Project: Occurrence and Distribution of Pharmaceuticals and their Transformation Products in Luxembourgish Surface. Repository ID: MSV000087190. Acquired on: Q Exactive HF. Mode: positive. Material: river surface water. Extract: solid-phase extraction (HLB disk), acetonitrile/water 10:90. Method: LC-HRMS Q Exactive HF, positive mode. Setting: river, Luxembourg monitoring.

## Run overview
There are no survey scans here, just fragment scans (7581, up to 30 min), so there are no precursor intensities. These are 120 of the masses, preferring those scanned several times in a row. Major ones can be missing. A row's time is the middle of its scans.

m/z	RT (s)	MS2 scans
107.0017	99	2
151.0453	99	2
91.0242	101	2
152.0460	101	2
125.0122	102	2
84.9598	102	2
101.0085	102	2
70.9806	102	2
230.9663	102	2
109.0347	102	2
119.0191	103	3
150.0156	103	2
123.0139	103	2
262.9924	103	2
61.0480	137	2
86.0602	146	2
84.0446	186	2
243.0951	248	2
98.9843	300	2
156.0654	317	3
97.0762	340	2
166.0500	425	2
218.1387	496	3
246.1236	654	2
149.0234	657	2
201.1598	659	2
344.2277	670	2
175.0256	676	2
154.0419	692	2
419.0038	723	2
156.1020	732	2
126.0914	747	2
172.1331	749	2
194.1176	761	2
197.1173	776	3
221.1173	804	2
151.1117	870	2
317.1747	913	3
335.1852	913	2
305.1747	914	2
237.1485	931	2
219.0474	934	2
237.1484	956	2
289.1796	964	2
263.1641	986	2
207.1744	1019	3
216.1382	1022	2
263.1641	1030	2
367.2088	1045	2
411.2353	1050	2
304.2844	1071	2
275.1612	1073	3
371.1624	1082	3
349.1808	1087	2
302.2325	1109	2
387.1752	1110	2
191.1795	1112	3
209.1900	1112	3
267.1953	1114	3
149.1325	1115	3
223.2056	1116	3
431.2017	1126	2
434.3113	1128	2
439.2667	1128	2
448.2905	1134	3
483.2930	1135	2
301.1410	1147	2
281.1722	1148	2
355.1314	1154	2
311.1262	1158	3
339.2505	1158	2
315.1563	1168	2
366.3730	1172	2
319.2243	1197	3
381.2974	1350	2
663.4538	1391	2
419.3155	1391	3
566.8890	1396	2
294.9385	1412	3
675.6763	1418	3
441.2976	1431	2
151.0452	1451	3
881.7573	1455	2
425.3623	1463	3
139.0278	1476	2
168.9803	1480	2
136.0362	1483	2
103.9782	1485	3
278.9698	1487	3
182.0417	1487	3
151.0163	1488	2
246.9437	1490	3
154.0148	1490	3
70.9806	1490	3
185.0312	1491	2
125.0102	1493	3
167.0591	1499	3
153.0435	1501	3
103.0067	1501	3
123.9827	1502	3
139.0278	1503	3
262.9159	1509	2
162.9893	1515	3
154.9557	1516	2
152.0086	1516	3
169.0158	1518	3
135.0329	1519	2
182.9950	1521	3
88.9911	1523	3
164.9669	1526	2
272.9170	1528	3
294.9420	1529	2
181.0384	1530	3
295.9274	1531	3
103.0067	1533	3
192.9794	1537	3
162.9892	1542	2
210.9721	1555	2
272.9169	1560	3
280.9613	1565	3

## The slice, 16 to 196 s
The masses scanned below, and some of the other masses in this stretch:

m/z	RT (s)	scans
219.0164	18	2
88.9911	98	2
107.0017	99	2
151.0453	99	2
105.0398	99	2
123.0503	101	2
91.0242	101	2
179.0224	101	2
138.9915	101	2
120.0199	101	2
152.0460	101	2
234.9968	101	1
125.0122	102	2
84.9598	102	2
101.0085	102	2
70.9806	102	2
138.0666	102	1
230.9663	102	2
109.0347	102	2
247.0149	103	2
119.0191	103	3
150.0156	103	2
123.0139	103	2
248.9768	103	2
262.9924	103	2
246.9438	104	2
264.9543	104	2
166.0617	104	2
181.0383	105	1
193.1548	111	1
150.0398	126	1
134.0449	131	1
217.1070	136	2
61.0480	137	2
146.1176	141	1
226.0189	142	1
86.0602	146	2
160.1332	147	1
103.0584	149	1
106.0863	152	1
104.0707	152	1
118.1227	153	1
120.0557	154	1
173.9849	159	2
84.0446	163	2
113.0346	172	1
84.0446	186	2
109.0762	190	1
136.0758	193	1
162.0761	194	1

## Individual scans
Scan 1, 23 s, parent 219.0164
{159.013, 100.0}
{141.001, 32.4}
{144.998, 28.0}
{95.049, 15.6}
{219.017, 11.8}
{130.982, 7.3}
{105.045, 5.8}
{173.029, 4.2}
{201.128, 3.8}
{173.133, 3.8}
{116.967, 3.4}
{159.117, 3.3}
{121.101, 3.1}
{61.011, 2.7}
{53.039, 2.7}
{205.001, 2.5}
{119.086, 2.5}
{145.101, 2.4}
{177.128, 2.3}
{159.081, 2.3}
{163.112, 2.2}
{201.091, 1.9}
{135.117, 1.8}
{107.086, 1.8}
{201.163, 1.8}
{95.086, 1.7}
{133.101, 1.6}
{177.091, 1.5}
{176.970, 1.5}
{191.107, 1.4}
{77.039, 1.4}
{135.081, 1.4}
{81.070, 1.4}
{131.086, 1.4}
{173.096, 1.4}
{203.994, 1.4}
Low-mass fragments fit 105.045 C6H5N2+. Formula: undetermined. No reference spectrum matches.

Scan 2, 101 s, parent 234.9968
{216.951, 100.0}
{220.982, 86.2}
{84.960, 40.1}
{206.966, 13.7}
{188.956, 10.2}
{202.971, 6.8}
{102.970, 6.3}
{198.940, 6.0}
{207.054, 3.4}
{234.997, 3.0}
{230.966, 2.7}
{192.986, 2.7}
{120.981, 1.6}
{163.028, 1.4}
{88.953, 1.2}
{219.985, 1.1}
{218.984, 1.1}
Likely inorganic or metal-containing ion.

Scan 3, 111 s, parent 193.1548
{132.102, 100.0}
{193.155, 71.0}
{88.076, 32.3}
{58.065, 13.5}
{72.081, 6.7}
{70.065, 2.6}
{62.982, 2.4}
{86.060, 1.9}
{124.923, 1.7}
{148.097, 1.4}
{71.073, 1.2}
Ion C8H21N2O3+, likely [M+H]+ of C8H20N2O3; structure open.
Annotated peaks:
  m/z 58.065 C3H8N+ (loss of C5H13NO3)
  m/z 72.081 C4H10N+ (loss of C4H11NO3)
  m/z 88.076 C4H10NO+ (loss of C4H11NO2)
  m/z 132.102 C6H14NO2+ (loss of C2H7NO)
  m/z 193.155 C8H21N2O3+ precursor

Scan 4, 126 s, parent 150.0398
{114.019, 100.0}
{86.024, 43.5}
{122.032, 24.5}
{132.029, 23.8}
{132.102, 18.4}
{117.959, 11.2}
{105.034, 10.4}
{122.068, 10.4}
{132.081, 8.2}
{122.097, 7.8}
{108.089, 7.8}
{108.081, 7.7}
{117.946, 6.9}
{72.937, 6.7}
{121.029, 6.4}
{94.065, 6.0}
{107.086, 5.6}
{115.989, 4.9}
Ion C4H8NO5+, likely [M+H]+ of C4H7NO5; structure open.
Annotated peaks:
  m/z 86.024 C3H4NO2+ (loss of CH2O2 + H2O)
  m/z 114.019 C4H4NO3+ (loss of 2 H2O)
  m/z 132.029 C4H6NO4+ (loss of H2O)

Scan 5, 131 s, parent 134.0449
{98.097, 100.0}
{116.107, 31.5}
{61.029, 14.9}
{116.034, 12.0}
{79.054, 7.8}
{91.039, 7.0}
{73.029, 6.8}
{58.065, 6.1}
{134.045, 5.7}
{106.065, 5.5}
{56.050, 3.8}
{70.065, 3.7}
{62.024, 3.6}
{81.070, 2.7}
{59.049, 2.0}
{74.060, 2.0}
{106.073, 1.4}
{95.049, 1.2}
Composition C4H8NO4+; not identified further.

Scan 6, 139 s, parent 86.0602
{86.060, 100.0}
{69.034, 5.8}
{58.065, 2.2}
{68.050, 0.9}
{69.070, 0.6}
Composition C4H8NO+; not identified further. May be an in-source fragment.
Annotated peaks:
  m/z 58.065 C3H8N+ (loss of CO)
  m/z 68.050 C4H6N+ (loss of H2O)
  m/z 69.034 C4H5O+ (loss of NH3)
  m/z 86.060 C4H8NO+ precursor

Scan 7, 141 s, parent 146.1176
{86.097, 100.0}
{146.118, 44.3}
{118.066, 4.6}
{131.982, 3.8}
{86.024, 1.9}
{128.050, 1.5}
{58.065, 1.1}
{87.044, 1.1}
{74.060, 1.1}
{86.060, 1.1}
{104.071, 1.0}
Composition C7H16NO2+; not identified further.
Annotated peaks:
  m/z 86.097 C5H12N+ (loss of C2H4O2)
  m/z 146.118 C7H16NO2+ precursor

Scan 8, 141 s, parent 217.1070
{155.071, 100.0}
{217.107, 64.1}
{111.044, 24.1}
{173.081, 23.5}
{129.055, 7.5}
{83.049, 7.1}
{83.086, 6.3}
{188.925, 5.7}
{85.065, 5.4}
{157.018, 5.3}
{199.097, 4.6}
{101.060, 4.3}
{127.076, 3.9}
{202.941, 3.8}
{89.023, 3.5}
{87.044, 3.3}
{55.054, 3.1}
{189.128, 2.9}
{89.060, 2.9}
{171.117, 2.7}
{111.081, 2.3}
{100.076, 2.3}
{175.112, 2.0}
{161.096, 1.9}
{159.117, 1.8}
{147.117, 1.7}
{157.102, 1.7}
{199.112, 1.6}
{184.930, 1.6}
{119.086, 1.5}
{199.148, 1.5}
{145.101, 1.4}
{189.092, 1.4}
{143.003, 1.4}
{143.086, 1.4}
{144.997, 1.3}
Composition C10H17O5+; not identified further.
Annotated peaks:
  m/z 83.049 C5H7O+ (loss of C5H10O4)
  m/z 83.086 C6H11+ (loss of C4H6O5)
  m/z 85.065 C5H9O+ (loss of C5H8O4)
  m/z 101.060 C5H9O2+ (loss of C5H8O3)
  m/z 111.044 C6H7O2+ (loss of C4H10O3)
  m/z 129.055 C6H9O3+ (loss of C4H8O2)
  m/z 155.071 C8H11O3+ (loss of C2H6O2)
  m/z 173.081 C8H13O4+ (loss of C2H4O)
  m/z 199.097 C10H15O4+ (loss of H2O)
  m/z 217.107 C10H17O5+ precursor

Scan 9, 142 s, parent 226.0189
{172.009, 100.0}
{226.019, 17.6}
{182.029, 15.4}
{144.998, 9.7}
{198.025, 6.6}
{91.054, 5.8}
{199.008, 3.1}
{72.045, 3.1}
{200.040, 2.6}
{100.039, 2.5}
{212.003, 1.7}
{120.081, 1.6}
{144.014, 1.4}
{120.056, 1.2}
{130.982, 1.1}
Mass differences fit CO2 to 182.029. Low-mass fragments fit 91.054 C7H7+. Formula: undetermined. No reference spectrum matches.

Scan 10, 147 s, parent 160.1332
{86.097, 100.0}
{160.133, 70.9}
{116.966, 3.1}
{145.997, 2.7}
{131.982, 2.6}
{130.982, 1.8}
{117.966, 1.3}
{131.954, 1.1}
Composition C8H18NO2+; not identified further.
Annotated peaks:
  m/z 86.097 C5H12N+ (loss of C3H6O2)
  m/z 160.133 C8H18NO2+ precursor

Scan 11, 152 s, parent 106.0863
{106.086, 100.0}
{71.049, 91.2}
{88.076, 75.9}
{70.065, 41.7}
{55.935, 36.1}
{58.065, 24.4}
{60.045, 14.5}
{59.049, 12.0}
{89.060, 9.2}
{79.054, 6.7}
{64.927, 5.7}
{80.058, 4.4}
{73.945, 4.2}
Ion C4H12NO2+, likely [M+H]+ of C4H11NO2; structure open.
Annotated peaks:
  m/z 58.065 C3H8N+ (loss of CH4O2)
  m/z 59.049 C3H7O+ (loss of CH5NO)
  m/z 60.045 C2H6NO+ (loss of C2H6O)
  m/z 70.065 C4H8N+ (loss of 2 H2O)
  m/z 71.049 C4H7O+ (loss of H2O + NH3)
  m/z 88.076 C4H10NO+ (loss of H2O)
  m/z 89.060 C4H9O2+ (loss of NH3)
  m/z 106.086 C4H12NO2+ precursor
Structure candidates for C4H11NO2 [M+H]+, most likely first:
  2-aminobutane-1,4-diol, NC(CO)CCO (0.10)
  2-Amino-2-methyl-1,3-propanediol, CC(N)(CO)CO (0.10)
  3-aminobutane-1,2-diol, CC(N)C(O)CO (0.05)
  Threoninol, CC(O)C(N)CO (0.04)
  2-aminobutane-1,1-diol, CCC(N)C(O)O (0.04)
  something else (0.67)

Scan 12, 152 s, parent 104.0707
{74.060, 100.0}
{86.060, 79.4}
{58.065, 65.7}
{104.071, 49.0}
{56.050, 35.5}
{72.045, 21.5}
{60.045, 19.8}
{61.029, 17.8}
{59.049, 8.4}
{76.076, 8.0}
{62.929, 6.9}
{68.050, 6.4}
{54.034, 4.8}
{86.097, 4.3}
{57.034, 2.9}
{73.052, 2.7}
Ion C4H10NO2+, likely [M+H]+ of C4H9NO2; structure open.
Annotated peaks:
  m/z 54.034 C3H4N+
  m/z 56.050 C3H6N+ (loss of CH4O2)
  m/z 58.065 C3H8N+ (loss of CH2O2)
  m/z 59.049 C3H7O+ (loss of CH3NO)
  m/z 60.045 C2H6NO+ (loss of C2H4O)
  m/z 61.029 C2H5O2+ (loss of C2H5N)
  m/z 68.050 C4H6N+ (loss of 2 H2O)
  m/z 72.045 C3H6NO+ (loss of CH4O)
  m/z 74.060 C3H8NO+ (loss of CH2O)
  m/z 76.076 C3H10NO+ (loss of CO)
  m/z 86.060 C4H8NO+ (loss of H2O)
  m/z 104.071 C4H10NO2+ precursor
Structure candidates for C4H9NO2 [M+H]+, most likely first:
  [3-(hydroxymethyl)aziridin-2-yl]methanol, OCC1NC1CO (0.07)
  2-(2-hydroxyethylamino)acetaldehyde, O=CCNCCO (0.05)
  something else (0.88)

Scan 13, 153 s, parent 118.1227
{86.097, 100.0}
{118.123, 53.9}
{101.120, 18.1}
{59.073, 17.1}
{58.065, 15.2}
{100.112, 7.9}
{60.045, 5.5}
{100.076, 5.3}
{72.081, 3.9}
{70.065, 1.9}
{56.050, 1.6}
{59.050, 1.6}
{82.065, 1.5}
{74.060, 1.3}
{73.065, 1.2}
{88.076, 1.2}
Composition C6H16NO+; not identified further.
Annotated peaks:
  m/z 58.065 C3H8N+ (loss of C3H8O)
  m/z 60.045 C2H6NO+ (loss of C4H10)
  m/z 86.097 C5H12N+ (loss of CH4O)
  m/z 100.112 C6H14N+ (loss of H2O)
  m/z 118.123 C6H16NO+ precursor
Structure candidates for C6H15NO [M+H]+, most likely first:
  N,N-diethylethanamine oxide, CC[N+]([O-])(CC)CC (0.11)
  something else (0.89)

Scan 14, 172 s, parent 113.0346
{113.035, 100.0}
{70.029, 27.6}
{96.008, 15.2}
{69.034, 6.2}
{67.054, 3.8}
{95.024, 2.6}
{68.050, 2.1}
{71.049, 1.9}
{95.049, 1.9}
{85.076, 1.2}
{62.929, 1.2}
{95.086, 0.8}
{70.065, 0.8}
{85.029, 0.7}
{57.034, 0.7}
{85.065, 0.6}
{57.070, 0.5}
Likely Uracil, O=c1cc[nH]c(=O)[nH]1 (C4H4N2O2, [M+H]+). Class: Diazines.
Annotated peaks:
  m/z 70.029 C3H4NO+ (loss of HNCO)
  m/z 95.024 C4H3N2O+ (loss of H2O)
  m/z 96.008 C4H2NO2+ (loss of NH3)
  m/z 113.035 C4H5N2O2+ precursor
Structure candidates for C4H4N2O2 [M+H]+, most likely first:
  Uracil, O=c1cc[nH]c(=O)[nH]1 (0.79)
  something else (0.21)

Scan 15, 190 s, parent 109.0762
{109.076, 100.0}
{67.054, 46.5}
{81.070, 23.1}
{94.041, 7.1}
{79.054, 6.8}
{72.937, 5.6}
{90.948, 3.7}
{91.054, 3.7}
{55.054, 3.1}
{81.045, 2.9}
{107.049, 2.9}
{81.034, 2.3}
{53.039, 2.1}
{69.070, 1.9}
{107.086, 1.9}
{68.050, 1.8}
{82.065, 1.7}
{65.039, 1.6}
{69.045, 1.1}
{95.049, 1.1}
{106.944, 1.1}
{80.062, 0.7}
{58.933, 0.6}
Ion C6H9N2+, likely [M+H]+ of C6H8N2; structure open.
Annotated peaks:
  m/z 53.039 C4H5+ (loss of C2H4N2)
  m/z 55.054 C4H7+ (loss of C2H2N2)
  m/z 67.054 C5H7+ (loss of CH2N2)
  m/z 69.070 C5H9+ (loss of CN2)
  m/z 81.045 C4H5N2+ (loss of C2H4)
  m/z 109.076 C6H9N2+ precursor
Structure candidates for C6H8N2 [M+H]+, most likely first:
  2,5-dimethylpyrazine, Cc1cnc(C)cn1 (0.35)
  2,6-dimethylpyrazine, Cc1cncc(C)n1 (0.15)
  2,3-dimethylpyrazine, Cc1nccnc1C (0.07)
  something else (0.43)

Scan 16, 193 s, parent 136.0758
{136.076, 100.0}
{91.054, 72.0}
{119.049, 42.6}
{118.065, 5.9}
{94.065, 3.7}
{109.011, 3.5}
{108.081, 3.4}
Composition C8H10NO+; not identified further. May be an in-source fragment.
Annotated peaks:
  m/z 91.054 C7H7+ (loss of CH3NO)
  m/z 94.065 C6H8N+ (loss of C2H2O)
  m/z 108.081 C7H10N+ (loss of CO)
  m/z 118.065 C8H8N+ (loss of H2O)
  m/z 119.049 C8H7O+ (loss of NH3)
  m/z 136.076 C8H10NO+ precursor

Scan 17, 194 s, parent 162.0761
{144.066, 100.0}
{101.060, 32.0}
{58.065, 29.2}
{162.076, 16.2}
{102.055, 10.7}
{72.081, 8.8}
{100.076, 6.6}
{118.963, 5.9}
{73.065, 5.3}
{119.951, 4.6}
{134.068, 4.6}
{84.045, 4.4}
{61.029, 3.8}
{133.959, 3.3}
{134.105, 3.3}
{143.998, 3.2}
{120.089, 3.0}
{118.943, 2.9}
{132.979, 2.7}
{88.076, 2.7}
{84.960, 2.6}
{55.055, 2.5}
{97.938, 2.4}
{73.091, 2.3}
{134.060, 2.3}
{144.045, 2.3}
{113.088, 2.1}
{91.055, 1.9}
Ion C6H12NO4+, likely [M+H]+ of C6H11NO4; structure open.
Annotated peaks:
  m/z 58.065 C3H8N+ (loss of C3H4O4)
  m/z 72.081 C4H10N+ (loss of C2H2O4)
  m/z 73.065 C4H9O+ (loss of C2H3NO3)
  m/z 84.045 C4H6NO+ (loss of C2H6O3)
  m/z 100.076 C5H10NO+ (loss of CH2O3)
  m/z 101.060 C5H9O2+ (loss of CH3NO2)
  m/z 102.055 C4H8NO2+ (loss of C2H4O2)
  m/z 144.066 C6H10NO3+ (loss of H2O)
  m/z 162.076 C6H12NO4+ precursor

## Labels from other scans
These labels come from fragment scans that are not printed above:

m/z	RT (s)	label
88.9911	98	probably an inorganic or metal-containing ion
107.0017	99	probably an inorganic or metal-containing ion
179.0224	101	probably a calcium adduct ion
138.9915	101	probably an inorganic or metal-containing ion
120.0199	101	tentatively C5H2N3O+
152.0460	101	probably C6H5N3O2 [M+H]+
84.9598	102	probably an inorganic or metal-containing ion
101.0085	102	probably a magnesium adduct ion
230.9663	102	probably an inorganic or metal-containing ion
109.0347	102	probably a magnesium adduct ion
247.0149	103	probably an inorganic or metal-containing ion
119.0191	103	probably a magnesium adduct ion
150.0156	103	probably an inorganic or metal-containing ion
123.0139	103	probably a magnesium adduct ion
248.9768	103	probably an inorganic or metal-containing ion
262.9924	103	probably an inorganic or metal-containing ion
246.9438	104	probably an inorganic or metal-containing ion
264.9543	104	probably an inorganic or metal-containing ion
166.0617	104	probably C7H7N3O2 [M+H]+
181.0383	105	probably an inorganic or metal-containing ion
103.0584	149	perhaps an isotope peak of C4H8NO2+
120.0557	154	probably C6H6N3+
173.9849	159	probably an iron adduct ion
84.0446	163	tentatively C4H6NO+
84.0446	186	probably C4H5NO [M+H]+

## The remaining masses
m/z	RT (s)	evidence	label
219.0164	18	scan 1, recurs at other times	not assigned (perhaps background, or a peak's tail)
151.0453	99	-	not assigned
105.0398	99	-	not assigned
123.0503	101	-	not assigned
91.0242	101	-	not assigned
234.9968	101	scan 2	probably an inorganic or metal-containing ion
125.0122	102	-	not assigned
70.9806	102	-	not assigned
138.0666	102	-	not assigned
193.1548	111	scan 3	probably C8H20N2O3 [M+H]+
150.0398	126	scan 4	probably C4H7NO5 [M+H]+
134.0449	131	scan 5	probably C4H8NO4+
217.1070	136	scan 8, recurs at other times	C10H17O5+ (perhaps background, or a peak's tail)
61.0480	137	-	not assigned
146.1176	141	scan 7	C7H16NO2+
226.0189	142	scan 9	not assigned
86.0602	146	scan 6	C4H8NO+
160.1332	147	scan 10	C8H18NO2+
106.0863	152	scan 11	probably C4H11NO2 [M+H]+
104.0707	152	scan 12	probably C4H9NO2 [M+H]+
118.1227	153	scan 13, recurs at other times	C6H16NO+ (perhaps background, or a peak's tail)
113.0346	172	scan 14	likely Uracil, C4H4N2O2 [M+H]+
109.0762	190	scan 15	probably C6H8N2 [M+H]+
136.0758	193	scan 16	C8H10NO+
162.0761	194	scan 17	probably C6H11NO4 [M+H]+